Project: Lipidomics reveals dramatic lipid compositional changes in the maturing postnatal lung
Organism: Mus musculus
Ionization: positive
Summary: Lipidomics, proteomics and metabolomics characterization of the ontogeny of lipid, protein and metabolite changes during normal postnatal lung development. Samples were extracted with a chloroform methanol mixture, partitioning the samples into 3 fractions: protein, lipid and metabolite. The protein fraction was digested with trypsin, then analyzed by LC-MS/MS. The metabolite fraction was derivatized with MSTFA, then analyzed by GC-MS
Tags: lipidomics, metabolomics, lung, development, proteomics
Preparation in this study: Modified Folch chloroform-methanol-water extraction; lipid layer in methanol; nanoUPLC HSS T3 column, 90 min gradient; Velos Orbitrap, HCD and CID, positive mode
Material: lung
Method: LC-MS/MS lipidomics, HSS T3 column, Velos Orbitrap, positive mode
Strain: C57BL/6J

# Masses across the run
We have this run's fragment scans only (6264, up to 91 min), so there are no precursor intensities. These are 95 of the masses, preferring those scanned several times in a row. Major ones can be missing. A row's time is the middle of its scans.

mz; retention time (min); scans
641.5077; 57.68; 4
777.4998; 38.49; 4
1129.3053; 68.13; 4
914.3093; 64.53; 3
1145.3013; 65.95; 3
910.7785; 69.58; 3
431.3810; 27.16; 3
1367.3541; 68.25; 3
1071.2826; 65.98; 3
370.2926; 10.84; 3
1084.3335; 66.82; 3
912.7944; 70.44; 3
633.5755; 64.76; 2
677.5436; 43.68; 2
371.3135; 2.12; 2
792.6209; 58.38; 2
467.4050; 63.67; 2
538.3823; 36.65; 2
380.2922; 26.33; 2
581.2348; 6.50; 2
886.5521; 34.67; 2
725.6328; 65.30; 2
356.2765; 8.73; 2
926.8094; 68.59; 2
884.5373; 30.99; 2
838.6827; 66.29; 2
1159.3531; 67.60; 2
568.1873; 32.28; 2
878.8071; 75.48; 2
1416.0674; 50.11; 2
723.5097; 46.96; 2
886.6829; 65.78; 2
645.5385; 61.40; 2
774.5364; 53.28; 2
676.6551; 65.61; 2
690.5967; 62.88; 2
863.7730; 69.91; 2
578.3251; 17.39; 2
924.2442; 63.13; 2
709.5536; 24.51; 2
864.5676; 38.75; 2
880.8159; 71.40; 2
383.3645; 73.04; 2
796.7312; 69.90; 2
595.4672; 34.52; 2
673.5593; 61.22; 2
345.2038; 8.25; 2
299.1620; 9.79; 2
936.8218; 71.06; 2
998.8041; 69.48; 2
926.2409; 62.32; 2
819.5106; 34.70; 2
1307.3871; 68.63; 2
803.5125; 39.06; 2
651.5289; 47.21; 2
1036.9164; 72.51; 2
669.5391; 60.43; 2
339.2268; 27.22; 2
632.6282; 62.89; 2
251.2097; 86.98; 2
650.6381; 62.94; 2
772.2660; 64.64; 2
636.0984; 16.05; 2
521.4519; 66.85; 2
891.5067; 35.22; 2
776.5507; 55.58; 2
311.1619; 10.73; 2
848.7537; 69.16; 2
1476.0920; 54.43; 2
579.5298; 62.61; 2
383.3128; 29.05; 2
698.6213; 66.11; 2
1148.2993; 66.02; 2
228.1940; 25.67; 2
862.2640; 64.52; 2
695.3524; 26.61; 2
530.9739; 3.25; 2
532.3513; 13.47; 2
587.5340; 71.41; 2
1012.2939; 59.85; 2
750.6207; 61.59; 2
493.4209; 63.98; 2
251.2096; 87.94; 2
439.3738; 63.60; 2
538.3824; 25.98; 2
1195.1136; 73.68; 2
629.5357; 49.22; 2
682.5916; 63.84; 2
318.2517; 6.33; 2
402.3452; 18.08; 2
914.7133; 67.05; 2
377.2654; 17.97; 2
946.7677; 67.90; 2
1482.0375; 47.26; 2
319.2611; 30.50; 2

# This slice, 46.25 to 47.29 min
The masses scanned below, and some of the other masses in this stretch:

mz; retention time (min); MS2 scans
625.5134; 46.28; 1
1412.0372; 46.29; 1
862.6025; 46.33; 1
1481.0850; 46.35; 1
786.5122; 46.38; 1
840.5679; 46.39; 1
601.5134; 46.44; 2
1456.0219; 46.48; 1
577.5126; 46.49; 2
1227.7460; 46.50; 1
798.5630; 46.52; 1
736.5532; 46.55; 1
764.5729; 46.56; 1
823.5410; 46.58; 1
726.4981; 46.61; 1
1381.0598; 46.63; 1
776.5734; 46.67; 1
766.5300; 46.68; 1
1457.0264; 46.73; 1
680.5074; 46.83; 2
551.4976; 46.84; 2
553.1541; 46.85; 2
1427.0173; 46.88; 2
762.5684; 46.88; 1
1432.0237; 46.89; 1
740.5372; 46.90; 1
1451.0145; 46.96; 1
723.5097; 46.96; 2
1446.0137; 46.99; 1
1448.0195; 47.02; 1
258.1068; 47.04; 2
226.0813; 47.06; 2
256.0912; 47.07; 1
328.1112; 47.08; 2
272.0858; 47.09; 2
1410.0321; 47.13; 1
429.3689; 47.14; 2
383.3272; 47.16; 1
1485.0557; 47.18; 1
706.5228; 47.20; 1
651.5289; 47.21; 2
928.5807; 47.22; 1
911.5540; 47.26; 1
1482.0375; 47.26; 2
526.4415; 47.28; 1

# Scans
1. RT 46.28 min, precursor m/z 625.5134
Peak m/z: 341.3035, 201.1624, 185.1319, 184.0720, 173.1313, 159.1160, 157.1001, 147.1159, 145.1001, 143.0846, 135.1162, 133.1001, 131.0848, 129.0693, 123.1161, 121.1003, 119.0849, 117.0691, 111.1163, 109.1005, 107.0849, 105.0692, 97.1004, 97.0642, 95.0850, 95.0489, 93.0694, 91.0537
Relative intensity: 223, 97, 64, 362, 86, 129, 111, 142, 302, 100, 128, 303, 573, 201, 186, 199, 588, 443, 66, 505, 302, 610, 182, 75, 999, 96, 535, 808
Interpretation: The ion is best explained as C41H69O4+.
Annotated peaks: 91.0537 C7H7+; 93.0694 C7H9+; 95.0489 C6H7O+; 95.0850 C7H11+; 97.0642 C6H9O+; 97.1004 C7H13+; 105.0692 C8H9+; 107.0849 C8H11+; 109.1005 C8H13+; 111.1163 C8H15+; 117.0691 C9H9+; 119.0849 C9H11+; 121.1003 C9H13+; 123.1161 C9H15+; 129.0693 C10H9+; 131.0848 C10H11+; 133.1001 C10H13+; 135.1162 C10H15+; 143.0846 C11H11+; 145.1001 C11H13+; 147.1159 C11H15+; 157.1001 C12H13+; 159.1160 C12H15+; 173.1313 C13H17+; 185.1319 C14H17+; 201.1624 C15H21+; 341.3035 C21H41O3+

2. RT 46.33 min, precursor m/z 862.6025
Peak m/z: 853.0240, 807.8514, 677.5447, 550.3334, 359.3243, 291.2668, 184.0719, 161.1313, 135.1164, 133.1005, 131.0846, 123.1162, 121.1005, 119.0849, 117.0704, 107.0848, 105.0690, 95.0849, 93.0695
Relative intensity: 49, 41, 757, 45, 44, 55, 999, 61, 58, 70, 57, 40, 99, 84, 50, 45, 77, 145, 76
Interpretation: By mass alone: 161.1313 C12H17+, 135.1164 C10H15+, 133.1005 C10H13+, 131.0846 C10H11+, 121.1005 C9H13+, 119.0849 C9H11+, 105.0690 C8H9+, 95.0849 C7H11+, 93.0695 C7H9+. No confident formula. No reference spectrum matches.

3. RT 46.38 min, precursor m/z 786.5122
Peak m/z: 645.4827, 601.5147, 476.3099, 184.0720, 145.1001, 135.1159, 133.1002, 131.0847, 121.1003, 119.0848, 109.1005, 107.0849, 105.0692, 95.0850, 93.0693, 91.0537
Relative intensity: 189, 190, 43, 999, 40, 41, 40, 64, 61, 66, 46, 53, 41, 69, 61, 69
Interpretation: By mass alone: 131.0847 C10H11+, 121.1003 C9H13+, 119.0848 C9H11+, 107.0849 C8H11+, 95.0850 C7H11+, 93.0693 C7H9+, 91.0537 C7H7+. No confident formula. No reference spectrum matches.

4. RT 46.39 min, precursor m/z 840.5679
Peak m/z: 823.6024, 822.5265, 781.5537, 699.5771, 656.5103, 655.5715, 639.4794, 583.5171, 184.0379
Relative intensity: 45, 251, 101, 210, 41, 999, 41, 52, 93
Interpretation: Likely the lipid PS 40:4 (C46H82NO10P, [M+H]+). Estimated probability 0.74.
Annotated peaks: 184.0379 C11H6NO2+; 583.5171 C36H72O3P+; 699.5771 C45H80O3P+; 781.5537 C44H80NO8P+•

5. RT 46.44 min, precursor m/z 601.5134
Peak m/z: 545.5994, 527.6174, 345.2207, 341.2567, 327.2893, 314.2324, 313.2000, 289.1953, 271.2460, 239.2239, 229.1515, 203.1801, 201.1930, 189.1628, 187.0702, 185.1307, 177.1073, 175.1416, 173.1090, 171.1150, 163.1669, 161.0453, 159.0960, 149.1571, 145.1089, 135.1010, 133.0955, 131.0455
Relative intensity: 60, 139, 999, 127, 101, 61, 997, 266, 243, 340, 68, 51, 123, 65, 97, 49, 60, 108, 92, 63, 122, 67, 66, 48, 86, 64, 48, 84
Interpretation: The ion is C39H69O4+. A better scan would help confirm this. Much of the strong signal is not assigned to this ion.

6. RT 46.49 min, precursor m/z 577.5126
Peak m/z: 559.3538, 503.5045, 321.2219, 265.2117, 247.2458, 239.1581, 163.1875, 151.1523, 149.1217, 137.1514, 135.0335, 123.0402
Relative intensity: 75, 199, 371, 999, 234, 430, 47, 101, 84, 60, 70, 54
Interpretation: The ion is C37H69O4+. A better scan would help confirm this. Much of the strong signal is not assigned to this ion.

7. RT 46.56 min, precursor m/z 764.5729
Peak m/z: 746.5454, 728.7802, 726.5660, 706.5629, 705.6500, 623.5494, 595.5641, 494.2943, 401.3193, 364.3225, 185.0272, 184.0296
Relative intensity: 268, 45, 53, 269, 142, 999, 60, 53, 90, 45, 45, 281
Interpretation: Tentatively the lipid PE 36:0;O (C41H82NO9P, [M+H]+). Estimated probability 0.56.
Annotated peaks: 401.3193 C30H41+; 595.5641 C38H75O4+; 623.5494 C39H76O3P+

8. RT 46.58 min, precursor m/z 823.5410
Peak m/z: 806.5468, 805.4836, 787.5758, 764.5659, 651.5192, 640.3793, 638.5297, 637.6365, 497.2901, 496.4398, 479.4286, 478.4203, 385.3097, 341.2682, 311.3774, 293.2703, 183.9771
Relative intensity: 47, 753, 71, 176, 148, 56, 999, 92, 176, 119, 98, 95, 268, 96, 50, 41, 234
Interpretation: Best ion formula, uncertain: C46H80O10P+. A better scan would help confirm this.

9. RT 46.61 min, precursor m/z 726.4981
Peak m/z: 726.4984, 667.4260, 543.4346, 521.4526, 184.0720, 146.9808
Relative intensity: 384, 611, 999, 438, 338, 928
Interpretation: C38H74NNaO8P+; most likely C38H74NO8P as [M+Na]+. No structure assigned. Estimated probability 0.87. Class: Glycerophospholipids.
Annotated peaks: 146.9808 C2H5NaO4P+; 543.4346 C33H60NaO4+; 667.4260 C35H65NaO8P+ (C3H9N lost); 726.4984 precursor

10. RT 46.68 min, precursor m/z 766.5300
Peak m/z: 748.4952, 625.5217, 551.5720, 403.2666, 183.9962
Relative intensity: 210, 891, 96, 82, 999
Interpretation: Best ion formula, uncertain: C43H77NO8P+.

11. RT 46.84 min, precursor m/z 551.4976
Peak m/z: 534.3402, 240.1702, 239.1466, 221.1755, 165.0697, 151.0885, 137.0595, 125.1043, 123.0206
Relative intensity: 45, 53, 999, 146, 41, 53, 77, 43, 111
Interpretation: The ion is C35H67O4+. A better scan would help confirm this.

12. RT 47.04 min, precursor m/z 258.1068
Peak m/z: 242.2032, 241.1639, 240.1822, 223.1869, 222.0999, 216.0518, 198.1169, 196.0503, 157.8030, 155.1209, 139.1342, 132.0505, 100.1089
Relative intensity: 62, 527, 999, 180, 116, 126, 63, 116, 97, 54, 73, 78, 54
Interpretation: The ion is C8H21NO6P+. A better scan would help confirm this. Much of the strong signal is not assigned to this ion.

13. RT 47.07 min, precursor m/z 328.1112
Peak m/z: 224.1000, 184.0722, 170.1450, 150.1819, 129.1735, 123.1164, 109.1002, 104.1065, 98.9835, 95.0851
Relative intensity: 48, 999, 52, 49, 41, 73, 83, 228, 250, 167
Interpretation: By mass alone: 123.1164 C9H15+, 109.1002 C8H13+, 104.1065 C5H14NO+, 95.0851 C7H11+. Formula candidates: C11H23NO8P+, score 0.13. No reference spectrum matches.

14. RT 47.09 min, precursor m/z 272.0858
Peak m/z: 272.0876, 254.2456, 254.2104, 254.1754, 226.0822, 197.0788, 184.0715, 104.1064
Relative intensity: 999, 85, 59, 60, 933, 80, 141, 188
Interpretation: Neutral losses: CH2O2 to 226.0822. No confident formula. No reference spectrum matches.

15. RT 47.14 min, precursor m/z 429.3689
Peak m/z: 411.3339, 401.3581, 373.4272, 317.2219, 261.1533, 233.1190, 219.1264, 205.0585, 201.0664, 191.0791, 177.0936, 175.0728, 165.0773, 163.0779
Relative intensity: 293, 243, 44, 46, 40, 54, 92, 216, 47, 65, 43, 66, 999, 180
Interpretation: The ion is C29H49O2+. A better scan would help confirm this. Much of the strong signal is not assigned to this ion.

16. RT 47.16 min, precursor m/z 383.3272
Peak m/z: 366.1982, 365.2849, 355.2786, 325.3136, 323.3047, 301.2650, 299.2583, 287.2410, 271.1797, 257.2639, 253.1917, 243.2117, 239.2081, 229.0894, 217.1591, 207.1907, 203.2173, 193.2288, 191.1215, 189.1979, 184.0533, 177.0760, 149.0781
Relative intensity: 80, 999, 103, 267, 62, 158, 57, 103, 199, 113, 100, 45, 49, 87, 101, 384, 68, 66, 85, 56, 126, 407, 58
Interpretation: The ion is C27H43O+. A better scan would help confirm this. Much of the strong signal is not assigned to this ion.

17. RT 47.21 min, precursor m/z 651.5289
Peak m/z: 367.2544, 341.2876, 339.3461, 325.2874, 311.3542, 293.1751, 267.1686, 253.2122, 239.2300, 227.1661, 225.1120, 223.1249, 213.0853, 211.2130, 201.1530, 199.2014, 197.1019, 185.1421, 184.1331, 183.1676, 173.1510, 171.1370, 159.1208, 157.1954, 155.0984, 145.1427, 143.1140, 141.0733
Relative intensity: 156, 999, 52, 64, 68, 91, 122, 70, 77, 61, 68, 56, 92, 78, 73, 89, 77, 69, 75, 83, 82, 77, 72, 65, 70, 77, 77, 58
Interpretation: The ion is C43H71O4+. A better scan would help confirm this. Much of the strong signal is not assigned to this ion.

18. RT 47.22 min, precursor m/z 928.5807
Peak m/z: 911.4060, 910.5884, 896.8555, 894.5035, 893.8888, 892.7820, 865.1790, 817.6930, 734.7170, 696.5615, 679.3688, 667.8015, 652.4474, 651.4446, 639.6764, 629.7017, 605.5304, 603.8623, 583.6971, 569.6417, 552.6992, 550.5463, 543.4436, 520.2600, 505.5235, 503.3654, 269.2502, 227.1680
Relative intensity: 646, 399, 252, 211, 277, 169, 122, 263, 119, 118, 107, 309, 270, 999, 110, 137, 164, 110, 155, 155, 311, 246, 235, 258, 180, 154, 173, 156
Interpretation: Best ion formula, uncertain: C49H87NO13P+. This ion alone may not settle the call.

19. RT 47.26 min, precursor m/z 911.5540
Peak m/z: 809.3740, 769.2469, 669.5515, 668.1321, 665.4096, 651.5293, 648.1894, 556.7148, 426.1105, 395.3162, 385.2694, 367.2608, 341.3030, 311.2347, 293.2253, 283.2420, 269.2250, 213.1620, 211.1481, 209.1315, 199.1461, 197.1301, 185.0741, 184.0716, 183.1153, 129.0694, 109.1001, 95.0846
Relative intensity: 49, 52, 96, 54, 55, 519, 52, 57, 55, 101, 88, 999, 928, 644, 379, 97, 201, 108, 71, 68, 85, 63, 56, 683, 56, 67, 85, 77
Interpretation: By mass alone: 129.0694 C10H9+, 109.1001 C8H13+, 95.0846 C7H11+. No confident formula. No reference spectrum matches.

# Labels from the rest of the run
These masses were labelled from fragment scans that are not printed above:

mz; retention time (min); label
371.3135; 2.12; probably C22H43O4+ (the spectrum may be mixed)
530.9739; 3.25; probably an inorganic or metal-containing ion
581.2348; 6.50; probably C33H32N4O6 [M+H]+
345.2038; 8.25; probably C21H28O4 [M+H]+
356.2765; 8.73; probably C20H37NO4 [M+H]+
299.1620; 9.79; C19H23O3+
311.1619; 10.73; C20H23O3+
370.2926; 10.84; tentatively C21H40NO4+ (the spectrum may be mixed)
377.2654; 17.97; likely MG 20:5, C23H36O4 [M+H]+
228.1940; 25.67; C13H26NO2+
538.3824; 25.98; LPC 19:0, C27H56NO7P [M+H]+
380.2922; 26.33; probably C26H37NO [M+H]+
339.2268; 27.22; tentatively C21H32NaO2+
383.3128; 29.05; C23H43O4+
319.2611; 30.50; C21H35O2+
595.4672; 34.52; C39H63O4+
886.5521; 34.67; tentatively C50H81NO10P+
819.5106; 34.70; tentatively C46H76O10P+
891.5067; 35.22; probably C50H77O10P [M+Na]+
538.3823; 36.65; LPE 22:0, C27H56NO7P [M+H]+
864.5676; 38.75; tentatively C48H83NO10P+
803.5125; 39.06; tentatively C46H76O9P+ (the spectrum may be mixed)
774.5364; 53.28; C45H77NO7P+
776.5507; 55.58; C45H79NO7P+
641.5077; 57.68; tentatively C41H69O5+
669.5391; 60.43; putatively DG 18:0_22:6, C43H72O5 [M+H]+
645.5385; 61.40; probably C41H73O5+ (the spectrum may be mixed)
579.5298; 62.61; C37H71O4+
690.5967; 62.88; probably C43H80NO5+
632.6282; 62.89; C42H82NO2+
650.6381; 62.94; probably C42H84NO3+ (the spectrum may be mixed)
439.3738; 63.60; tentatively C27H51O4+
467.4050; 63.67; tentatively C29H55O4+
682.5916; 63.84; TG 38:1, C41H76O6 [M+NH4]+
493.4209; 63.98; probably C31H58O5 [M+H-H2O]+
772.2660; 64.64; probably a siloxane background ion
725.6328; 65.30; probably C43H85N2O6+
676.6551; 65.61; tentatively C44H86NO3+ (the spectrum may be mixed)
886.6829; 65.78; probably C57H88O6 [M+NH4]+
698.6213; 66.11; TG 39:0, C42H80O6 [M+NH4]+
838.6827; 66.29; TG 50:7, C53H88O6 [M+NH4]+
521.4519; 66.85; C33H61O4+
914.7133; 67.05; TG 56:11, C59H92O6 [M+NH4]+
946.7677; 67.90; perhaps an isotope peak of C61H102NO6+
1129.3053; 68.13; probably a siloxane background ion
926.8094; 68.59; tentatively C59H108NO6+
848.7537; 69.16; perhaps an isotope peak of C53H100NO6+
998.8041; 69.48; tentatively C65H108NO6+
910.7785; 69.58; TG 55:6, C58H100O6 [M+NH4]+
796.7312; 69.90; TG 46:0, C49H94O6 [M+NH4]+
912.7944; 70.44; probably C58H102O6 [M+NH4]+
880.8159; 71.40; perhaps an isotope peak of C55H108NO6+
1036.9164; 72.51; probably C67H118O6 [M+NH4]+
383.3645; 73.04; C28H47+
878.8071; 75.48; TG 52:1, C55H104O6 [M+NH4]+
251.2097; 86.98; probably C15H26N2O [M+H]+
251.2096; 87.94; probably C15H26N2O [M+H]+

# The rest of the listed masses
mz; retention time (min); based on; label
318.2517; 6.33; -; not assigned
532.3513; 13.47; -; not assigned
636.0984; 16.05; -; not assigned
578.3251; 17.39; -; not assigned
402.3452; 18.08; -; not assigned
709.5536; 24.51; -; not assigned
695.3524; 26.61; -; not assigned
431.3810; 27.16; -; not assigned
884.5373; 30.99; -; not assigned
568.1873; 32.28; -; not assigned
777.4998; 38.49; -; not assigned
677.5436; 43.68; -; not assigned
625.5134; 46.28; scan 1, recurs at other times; C41H69O4+ (perhaps background, or a peak's tail)
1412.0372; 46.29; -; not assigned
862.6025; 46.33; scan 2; not assigned
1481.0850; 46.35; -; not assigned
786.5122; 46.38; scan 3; not assigned
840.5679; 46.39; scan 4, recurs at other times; likely PS 40:4, C46H82NO10P [M+H]+ (perhaps background, or a peak's tail)
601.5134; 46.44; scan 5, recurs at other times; probably C39H69O4+ (the spectrum may be mixed) (perhaps background, or a peak's tail)
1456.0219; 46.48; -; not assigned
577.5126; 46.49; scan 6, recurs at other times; probably C37H69O4+ (the spectrum may be mixed) (perhaps background, or a peak's tail)
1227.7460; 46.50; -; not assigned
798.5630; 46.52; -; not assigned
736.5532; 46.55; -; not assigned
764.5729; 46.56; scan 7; tentatively PE 36:0;O, C41H82NO9P [M+H]+
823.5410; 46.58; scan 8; tentatively C46H80O10P+
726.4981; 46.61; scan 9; probably C38H74NO8P [M+Na]+
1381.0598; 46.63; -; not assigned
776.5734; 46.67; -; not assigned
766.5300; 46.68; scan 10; tentatively C43H77NO8P+
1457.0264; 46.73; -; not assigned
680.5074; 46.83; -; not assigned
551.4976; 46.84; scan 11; probably C35H67O4+
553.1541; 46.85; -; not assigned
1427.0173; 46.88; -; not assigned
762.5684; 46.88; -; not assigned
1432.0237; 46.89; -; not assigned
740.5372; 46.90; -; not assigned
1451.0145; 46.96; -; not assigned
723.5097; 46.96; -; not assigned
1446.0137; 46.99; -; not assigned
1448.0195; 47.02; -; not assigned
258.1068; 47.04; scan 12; probably C8H21NO6P+ (the spectrum may be mixed)
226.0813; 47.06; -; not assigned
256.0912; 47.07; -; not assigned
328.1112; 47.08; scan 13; not assigned
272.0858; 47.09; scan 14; not assigned
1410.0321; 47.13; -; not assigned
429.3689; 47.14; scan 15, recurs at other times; probably C29H49O2+ (the spectrum may be mixed) (perhaps background, or a peak's tail)
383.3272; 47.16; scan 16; probably C27H43O+ (the spectrum may be mixed)
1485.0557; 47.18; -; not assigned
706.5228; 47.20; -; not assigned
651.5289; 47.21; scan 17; probably C43H71O4+ (the spectrum may be mixed)
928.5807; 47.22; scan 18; tentatively C49H87NO13P+
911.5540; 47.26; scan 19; not assigned
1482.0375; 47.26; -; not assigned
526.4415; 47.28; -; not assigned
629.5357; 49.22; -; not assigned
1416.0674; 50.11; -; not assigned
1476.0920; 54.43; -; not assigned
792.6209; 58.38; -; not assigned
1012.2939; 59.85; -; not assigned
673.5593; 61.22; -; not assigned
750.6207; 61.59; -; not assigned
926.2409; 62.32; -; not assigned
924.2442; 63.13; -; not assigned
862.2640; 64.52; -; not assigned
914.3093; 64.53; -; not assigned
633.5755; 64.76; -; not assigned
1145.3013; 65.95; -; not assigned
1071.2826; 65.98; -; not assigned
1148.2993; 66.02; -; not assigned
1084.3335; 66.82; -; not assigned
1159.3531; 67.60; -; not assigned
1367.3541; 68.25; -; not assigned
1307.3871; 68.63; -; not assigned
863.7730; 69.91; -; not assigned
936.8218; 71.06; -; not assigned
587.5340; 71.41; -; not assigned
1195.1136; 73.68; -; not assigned